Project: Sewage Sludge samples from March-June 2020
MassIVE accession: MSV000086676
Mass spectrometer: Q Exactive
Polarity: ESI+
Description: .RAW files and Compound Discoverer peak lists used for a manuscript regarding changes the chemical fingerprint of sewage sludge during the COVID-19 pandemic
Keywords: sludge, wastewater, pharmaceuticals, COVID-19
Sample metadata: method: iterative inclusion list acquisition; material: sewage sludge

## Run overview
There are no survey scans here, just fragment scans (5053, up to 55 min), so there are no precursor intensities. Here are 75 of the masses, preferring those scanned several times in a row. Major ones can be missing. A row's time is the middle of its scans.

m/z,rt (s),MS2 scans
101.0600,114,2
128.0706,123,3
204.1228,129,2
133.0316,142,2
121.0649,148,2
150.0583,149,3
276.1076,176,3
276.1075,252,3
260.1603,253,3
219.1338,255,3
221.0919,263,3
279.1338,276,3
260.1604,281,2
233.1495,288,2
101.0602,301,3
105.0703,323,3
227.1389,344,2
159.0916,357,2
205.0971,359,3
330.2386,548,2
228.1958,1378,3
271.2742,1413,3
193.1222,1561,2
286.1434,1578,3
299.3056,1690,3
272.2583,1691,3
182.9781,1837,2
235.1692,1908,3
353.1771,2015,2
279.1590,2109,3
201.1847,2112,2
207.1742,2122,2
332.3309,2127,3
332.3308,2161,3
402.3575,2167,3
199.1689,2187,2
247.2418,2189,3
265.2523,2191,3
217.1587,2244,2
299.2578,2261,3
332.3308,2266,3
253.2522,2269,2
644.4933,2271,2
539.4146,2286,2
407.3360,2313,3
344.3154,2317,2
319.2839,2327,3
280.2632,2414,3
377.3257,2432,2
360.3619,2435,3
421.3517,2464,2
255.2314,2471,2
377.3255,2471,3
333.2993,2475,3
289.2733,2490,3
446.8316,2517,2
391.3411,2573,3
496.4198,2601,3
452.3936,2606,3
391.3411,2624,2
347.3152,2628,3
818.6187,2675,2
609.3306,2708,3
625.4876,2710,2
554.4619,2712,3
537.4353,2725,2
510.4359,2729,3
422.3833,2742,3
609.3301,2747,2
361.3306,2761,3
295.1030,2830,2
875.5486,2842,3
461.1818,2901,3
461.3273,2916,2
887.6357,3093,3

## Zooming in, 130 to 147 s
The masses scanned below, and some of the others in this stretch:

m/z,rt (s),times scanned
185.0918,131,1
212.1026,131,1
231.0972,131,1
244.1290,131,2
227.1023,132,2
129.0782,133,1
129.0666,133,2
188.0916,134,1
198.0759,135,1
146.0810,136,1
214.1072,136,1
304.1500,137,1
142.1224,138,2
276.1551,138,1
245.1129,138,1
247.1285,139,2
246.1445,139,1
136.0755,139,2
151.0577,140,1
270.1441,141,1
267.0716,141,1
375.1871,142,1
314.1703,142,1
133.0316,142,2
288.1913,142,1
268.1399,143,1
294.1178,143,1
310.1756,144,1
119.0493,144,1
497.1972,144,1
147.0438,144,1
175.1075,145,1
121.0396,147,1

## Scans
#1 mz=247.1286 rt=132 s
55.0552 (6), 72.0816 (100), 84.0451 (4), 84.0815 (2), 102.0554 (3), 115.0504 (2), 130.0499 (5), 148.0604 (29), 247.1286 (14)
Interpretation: Neutral formula C10H18N2O5 ([M+H]+); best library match Val-Glu, SMILES CC(C)C(N)C(=O)NC(CCC(=O)O)C(=O)O.
Peak formulas, by exact mass:
55.0552 = C4H7+
72.0816 = C4H10N+ valine immonium
84.0451 = C4H6NO+
102.0554 = C4H8NO2+
130.0499 = C5H8NO3+
148.0604 = C5H10NO4+ (C5H9NO lost)
247.1286 = C10H19N2O5+ (precursor)

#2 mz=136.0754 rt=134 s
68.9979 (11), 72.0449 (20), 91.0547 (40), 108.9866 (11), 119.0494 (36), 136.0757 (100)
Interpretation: Ion formula C8H10NO+; adduct and structure open.
Peak formulas, by exact mass:
72.0449 = C3H6NO+ (C5H4 lost)
91.0547 = C7H7+ (CH3NO lost)
119.0494 = C8H7O+ (NH3 lost)
136.0757 = C8H10NO+ (precursor)

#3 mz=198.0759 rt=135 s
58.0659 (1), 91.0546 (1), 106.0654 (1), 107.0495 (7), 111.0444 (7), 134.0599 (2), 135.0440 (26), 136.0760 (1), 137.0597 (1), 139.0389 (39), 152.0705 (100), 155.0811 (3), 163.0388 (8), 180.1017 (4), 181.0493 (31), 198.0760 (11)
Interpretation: Putatively dopa (C9H11NO4, [M+H]+): NC(Cc1ccc(O)c(O)c1)C(=O)O.
Peak formulas, by exact mass:
107.0495 = C7H7O+ (C2H5NO3 lost)
111.0444 = C6H7O2+ (C3H5NO2 lost)
134.0599 = C8H8NO+ (CH2O2 + H2O lost)
135.0440 = C8H7O2+ (CH5NO2 lost)
137.0597 = C8H9O2+ (CH3NO2 lost)
139.0389 = C7H7O3+ (C2H5NO lost)
152.0705 = C8H10NO2+ (CH2O2 lost)
163.0388 = C9H7O3+ (H2O + NH3 lost)
181.0493 = C9H9O4+ (NH3 lost)
198.0760 = C9H12NO4+ (precursor)

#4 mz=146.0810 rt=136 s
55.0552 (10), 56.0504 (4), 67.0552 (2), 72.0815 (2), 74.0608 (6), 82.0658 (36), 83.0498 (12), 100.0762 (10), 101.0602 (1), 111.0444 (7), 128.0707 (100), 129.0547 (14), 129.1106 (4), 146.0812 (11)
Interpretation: Likely formula C6H11NO3 ([M+H]+, ion C6H12NO3+).
Peak formulas, by exact mass:
55.0552 = C4H7+ (C2H5NO3 lost)
56.0504 = C3H6N+ (C3H6O3 lost)
74.0608 = C3H8NO+ (C3H4O2 lost)
82.0658 = C5H8N+ (CH2O2 + H2O lost)
83.0498 = C5H7O+ (CH5NO2 lost)
100.0762 = C5H10NO+ (CH2O2 lost)
111.0444 = C6H7O2+ (H2O + NH3 lost)
128.0707 = C6H10NO2+ (H2O lost)
129.0547 = C6H9O3+ (NH3 lost)
146.0812 = C6H12NO3+ (precursor)
Possible structures for C6H11NO3 [M+H]+ (probability):
5-oxo-norleucine, CC(=O)CCC(N)C(=O)O (0.10)
Allysine, NC(CCCC=O)C(=O)O (0.05)
not listed (0.85)

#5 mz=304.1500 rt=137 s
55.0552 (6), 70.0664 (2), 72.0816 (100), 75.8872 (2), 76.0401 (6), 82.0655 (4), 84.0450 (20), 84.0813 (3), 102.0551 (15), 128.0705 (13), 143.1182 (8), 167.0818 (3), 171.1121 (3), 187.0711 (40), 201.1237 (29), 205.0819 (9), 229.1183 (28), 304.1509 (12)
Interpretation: [M+H]+ of C12H21N3O6; a weak lead is Val-Glu-Gly, CC(C)C(N)C(=O)NC(CCC(=O)O)C(=O)NCC(=O)O or something close to it. Likely class: Polypeptides.
Peak formulas, by exact mass:
55.0552 = C4H7+
72.0816 = C4H10N+
76.0401 = C2H6NO2+
84.0450 = C4H6NO+
102.0551 = C4H8NO2+
128.0705 = C6H10NO2+
143.1182 = C7H15N2O+
187.0711 = C7H11N2O4+
201.1237 = C9H17N2O3+
205.0819 = C7H13N2O5+ (C5H9NO lost)
229.1183 = C10H17N2O4+ (C2H5NO2 lost)
304.1509 = C12H22N3O6+ (precursor)

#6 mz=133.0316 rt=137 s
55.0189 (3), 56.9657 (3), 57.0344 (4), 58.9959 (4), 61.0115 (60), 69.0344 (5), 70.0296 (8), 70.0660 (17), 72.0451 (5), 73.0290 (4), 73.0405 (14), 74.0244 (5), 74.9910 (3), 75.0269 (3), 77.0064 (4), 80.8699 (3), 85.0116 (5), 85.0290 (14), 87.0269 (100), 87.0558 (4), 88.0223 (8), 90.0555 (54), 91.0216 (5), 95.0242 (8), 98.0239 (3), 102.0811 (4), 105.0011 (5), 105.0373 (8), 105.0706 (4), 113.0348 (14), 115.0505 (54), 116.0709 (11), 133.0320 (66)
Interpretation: Mass differences fit CH2O2 to 87.0269, CH4S to 85.0290. By mass alone: 85.0290 C4H5O2+, 72.0451 C3H6NO+.

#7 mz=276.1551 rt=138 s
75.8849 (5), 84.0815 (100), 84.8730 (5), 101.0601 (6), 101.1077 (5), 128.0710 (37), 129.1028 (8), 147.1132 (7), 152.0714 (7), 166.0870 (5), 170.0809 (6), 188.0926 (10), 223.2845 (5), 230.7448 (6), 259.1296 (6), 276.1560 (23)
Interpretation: Likely formula C11H21N3O5 ([M+H]+, ion C11H22N3O5+). Likely class: Carboxylic acids and derivatives.
Peak formulas, by exact mass:
84.0815 = C5H10N+
101.0601 = C5H9O2+
101.1077 = C5H13N2+
128.0710 = C6H10NO2+
129.1028 = C6H13N2O+
147.1132 = C6H15N2O2+
152.0714 = C8H10NO2+
166.0870 = C9H12NO2+
170.0809 = C8H12NO3+
188.0926 = C8H14NO4+ (C3H8N2O lost)
259.1296 = C11H19N2O5+ (NH3 lost)
276.1560 = C11H22N3O5+ (precursor)
Possible structures for C11H21N3O5 [M+H]+ (probability):
lysylglutamic acid, NCCCCC(N)C(=O)NC(CCC(=O)O)C(=O)O (0.53)
gamma-Glutamyllysine, NCCCCC(NC(=O)CCC(N)C(=O)O)C(=O)O (0.03)
not listed (0.44)

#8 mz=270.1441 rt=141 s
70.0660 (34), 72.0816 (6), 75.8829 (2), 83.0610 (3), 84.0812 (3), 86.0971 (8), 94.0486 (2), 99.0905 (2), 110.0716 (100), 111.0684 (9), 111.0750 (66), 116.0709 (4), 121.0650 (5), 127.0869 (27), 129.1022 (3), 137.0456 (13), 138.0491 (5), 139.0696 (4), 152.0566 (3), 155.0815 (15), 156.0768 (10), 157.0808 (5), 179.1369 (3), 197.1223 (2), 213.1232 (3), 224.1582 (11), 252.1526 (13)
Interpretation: [M+H]+ of C12H19N3O4; a weak lead is Pro-Gly-Pro, O=C(NCC(=O)N1CCCC1C(=O)O)C1CCCN1 or something close to it.
Peak formulas, by exact mass:
70.0660 = C4H8N+
72.0816 = C4H10N+
86.0971 = C5H12N+
110.0716 = C5H8N3+
116.0709 = C5H10NO2+
121.0650 = C8H9O+
127.0869 = C6H11N2O+
155.0815 = C7H11N2O2+
156.0768 = C6H10N3O2+
Possible structures for C12H19N3O4 [M+H]+ (probability):
Pro-Gly-Pro, O=C(NCC(=O)N1CCCC1C(=O)O)C1CCCN1 (0.06)
Gly-Pro-Pro, NCC(=O)N1CCCC1C(=O)N1CCCC1C(=O)O (0.06)
not listed (0.88)

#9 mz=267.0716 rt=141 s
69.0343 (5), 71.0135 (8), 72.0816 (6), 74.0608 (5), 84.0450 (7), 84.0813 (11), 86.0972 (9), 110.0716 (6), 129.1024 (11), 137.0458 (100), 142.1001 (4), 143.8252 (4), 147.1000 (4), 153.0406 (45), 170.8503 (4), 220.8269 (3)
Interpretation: By mass alone: 137.0458 C5H5N4O+, 110.0716 C5H8N3+, 84.0450 C4H6NO+, 74.0608 C3H8NO+, 71.0135 C3H3O2+.

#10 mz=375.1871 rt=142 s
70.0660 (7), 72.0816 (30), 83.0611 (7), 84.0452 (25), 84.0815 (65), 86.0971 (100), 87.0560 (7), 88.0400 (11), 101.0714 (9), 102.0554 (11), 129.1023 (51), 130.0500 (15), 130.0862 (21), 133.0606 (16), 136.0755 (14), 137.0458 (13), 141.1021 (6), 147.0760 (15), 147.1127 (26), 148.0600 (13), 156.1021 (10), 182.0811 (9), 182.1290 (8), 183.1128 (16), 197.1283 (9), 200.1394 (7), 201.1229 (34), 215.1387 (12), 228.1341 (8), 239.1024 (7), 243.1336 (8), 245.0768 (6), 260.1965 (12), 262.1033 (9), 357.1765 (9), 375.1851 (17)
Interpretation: [M+H]+ of C15H26N4O7; a weak lead is Ile-Asp-Gln, CCC(C)C(N)C(=O)NC(CC(=O)O)C(=O)NC(CCC(N)=O)C(=O)O or something close to it.
Peak formulas, by exact mass:
70.0660 = C4H8N+
72.0816 = C4H10N+
83.0611 = C4H7N2+
84.0452 = C4H6NO+
84.0815 = C5H10N+
86.0971 = C5H12N+
87.0560 = C3H7N2O+
88.0400 = C3H6NO2+
101.0714 = C4H9N2O+
102.0554 = C4H8NO2+
129.1023 = C6H13N2O+
130.0500 = C5H8NO3+
130.0862 = C6H12NO2+
133.0606 = C4H9N2O3+
136.0755 = C8H10NO+
141.1021 = C7H13N2O+
147.0760 = C5H11N2O3+
147.1127 = C6H15N2O2+
156.1021 = C8H14NO2+
182.0811 = C9H12NO3+
182.1290 = C9H16N3O+
183.1128 = C9H15N2O2+
197.1283 = C10H17N2O2+
200.1394 = C9H18N3O2+
228.1341 = C10H18N3O3+
245.0768 = C9H13N2O6+
262.1033 = C9H16N3O6+
375.1851 = C15H27N4O7+ (precursor)

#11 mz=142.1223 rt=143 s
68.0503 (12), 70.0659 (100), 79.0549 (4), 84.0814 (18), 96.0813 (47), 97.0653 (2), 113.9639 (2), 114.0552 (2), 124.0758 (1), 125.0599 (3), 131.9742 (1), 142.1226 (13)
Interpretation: Likely inorganic or metal-containing ion. A better scan would help confirm this.

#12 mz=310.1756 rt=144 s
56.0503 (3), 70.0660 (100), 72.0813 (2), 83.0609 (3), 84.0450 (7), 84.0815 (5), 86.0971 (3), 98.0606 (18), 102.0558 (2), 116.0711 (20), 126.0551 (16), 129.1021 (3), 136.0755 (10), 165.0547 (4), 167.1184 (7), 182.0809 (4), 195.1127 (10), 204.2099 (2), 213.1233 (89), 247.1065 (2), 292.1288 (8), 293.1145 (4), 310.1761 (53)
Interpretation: [M+H]+ of C15H23N3O4; a weak lead is Pro-Pro-Pro, O=C(O)C1CCCN1C(=O)C1CCCN1C(=O)C1CCCN1 or something close to it. Likely class: Polypeptides.
Peak formulas, by exact mass:
70.0660 = C4H8N+
84.0450 = C4H6NO+
84.0815 = C5H10N+
98.0606 = C5H8NO+
116.0711 = C5H10NO2+
126.0551 = C6H8NO2+
136.0755 = C8H10NO+
167.1184 = C9H15N2O+
182.0809 = C9H12NO3+
195.1127 = C10H15N2O2+
213.1233 = C10H17N2O3+ (C5H7NO lost)
310.1761 = C15H24N3O4+ (precursor)
Possible structures for C15H23N3O4 [M+H]+ (probability):
Pro-Pro-Pro, O=C(O)C1CCCN1C(=O)C1CCCN1C(=O)C1CCCN1 (0.46)
not listed (0.54)

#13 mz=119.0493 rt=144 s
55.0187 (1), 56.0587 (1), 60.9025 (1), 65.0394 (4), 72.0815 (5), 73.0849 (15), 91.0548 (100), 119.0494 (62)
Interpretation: Ion formula C8H7O+; adduct and structure open.
Peak formulas, by exact mass:
91.0548 = C7H7+ (CO lost)
119.0494 = C8H7O+ (precursor)

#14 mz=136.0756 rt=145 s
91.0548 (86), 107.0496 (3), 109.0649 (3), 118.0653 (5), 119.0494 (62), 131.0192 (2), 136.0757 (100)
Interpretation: Ion formula C8H10NO+; adduct and structure open. Possibly formed in the source.
Peak formulas, by exact mass:
91.0548 = C7H7+ (CH3NO lost)
118.0653 = C8H8N+ (H2O lost)
119.0494 = C8H7O+ (NH3 lost)
136.0757 = C8H10NO+ (precursor)

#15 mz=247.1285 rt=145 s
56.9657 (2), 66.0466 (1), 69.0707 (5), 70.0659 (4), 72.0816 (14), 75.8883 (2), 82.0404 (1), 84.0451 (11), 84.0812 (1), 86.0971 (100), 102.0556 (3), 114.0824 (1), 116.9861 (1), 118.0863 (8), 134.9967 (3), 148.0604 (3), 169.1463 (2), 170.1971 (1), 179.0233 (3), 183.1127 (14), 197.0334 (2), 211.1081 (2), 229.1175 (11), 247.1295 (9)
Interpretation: Likely formula C10H18N2O5 ([M+H]+, ion C10H19N2O5+). Likely class: Carboxylic acids and derivatives.
Peak formulas, by exact mass:
69.0707 = C5H9+
72.0816 = C4H10N+
84.0451 = C4H6NO+
86.0971 = C5H12N+
118.0863 = C5H12NO2+
183.1127 = C9H15N2O2+ (CH2O2 + H2O lost)
247.1295 = C10H19N2O5+ (precursor)
Possible structures for C10H18N2O5 [M+H]+ (probability):
Ile-Asp, CCC(C)C(N)C(=O)NC(CC(=O)O)C(=O)O (0.14)
Leu-Asp, CC(C)CC(N)C(=O)NC(CC(=O)O)C(=O)O (0.12)
Asp-Ile, CCC(C)C(NC(=O)C(N)CC(=O)O)C(=O)O (0.03)
not listed (0.71)

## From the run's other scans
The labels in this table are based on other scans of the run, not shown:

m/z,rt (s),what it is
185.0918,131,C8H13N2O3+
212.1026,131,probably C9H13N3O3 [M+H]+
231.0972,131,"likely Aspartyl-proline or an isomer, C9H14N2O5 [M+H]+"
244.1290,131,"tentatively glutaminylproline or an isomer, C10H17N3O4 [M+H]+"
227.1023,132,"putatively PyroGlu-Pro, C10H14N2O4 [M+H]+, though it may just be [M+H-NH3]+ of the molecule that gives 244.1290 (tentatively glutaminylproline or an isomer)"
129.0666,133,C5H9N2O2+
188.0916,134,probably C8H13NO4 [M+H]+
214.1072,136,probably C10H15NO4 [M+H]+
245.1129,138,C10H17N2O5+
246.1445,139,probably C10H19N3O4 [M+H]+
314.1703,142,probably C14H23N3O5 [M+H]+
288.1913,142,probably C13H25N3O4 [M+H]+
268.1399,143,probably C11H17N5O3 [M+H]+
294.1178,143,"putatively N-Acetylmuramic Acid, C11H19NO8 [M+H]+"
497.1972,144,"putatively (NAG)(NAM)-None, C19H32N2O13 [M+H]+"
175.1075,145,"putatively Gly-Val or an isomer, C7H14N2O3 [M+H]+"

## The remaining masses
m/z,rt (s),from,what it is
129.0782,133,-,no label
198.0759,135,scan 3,"putatively dopa, C9H11NO4 [M+H]+"
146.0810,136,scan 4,probably C6H11NO3 [M+H]+
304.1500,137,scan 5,"tentatively Val-Glu-Gly or an isomer, C12H21N3O6 [M+H]+"
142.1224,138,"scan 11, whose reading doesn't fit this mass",no label
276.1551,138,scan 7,probably C11H21N3O5 [M+H]+
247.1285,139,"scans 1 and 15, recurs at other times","putatively Val-Glu, C10H18N2O5 [M+H]+ (perhaps background, or a peak's tail)"
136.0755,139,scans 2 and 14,C8H10NO+
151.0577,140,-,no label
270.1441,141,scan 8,"tentatively Pro-Gly-Pro or an isomer, C12H19N3O4 [M+H]+"
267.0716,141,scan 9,no label
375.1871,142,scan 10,"tentatively Ile-Asp-Gln or an isomer, C15H26N4O7 [M+H]+"
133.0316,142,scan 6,no label
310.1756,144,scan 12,"tentatively Pro-Pro-Pro or an isomer, C15H23N3O4 [M+H]+"
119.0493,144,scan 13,C8H7O+
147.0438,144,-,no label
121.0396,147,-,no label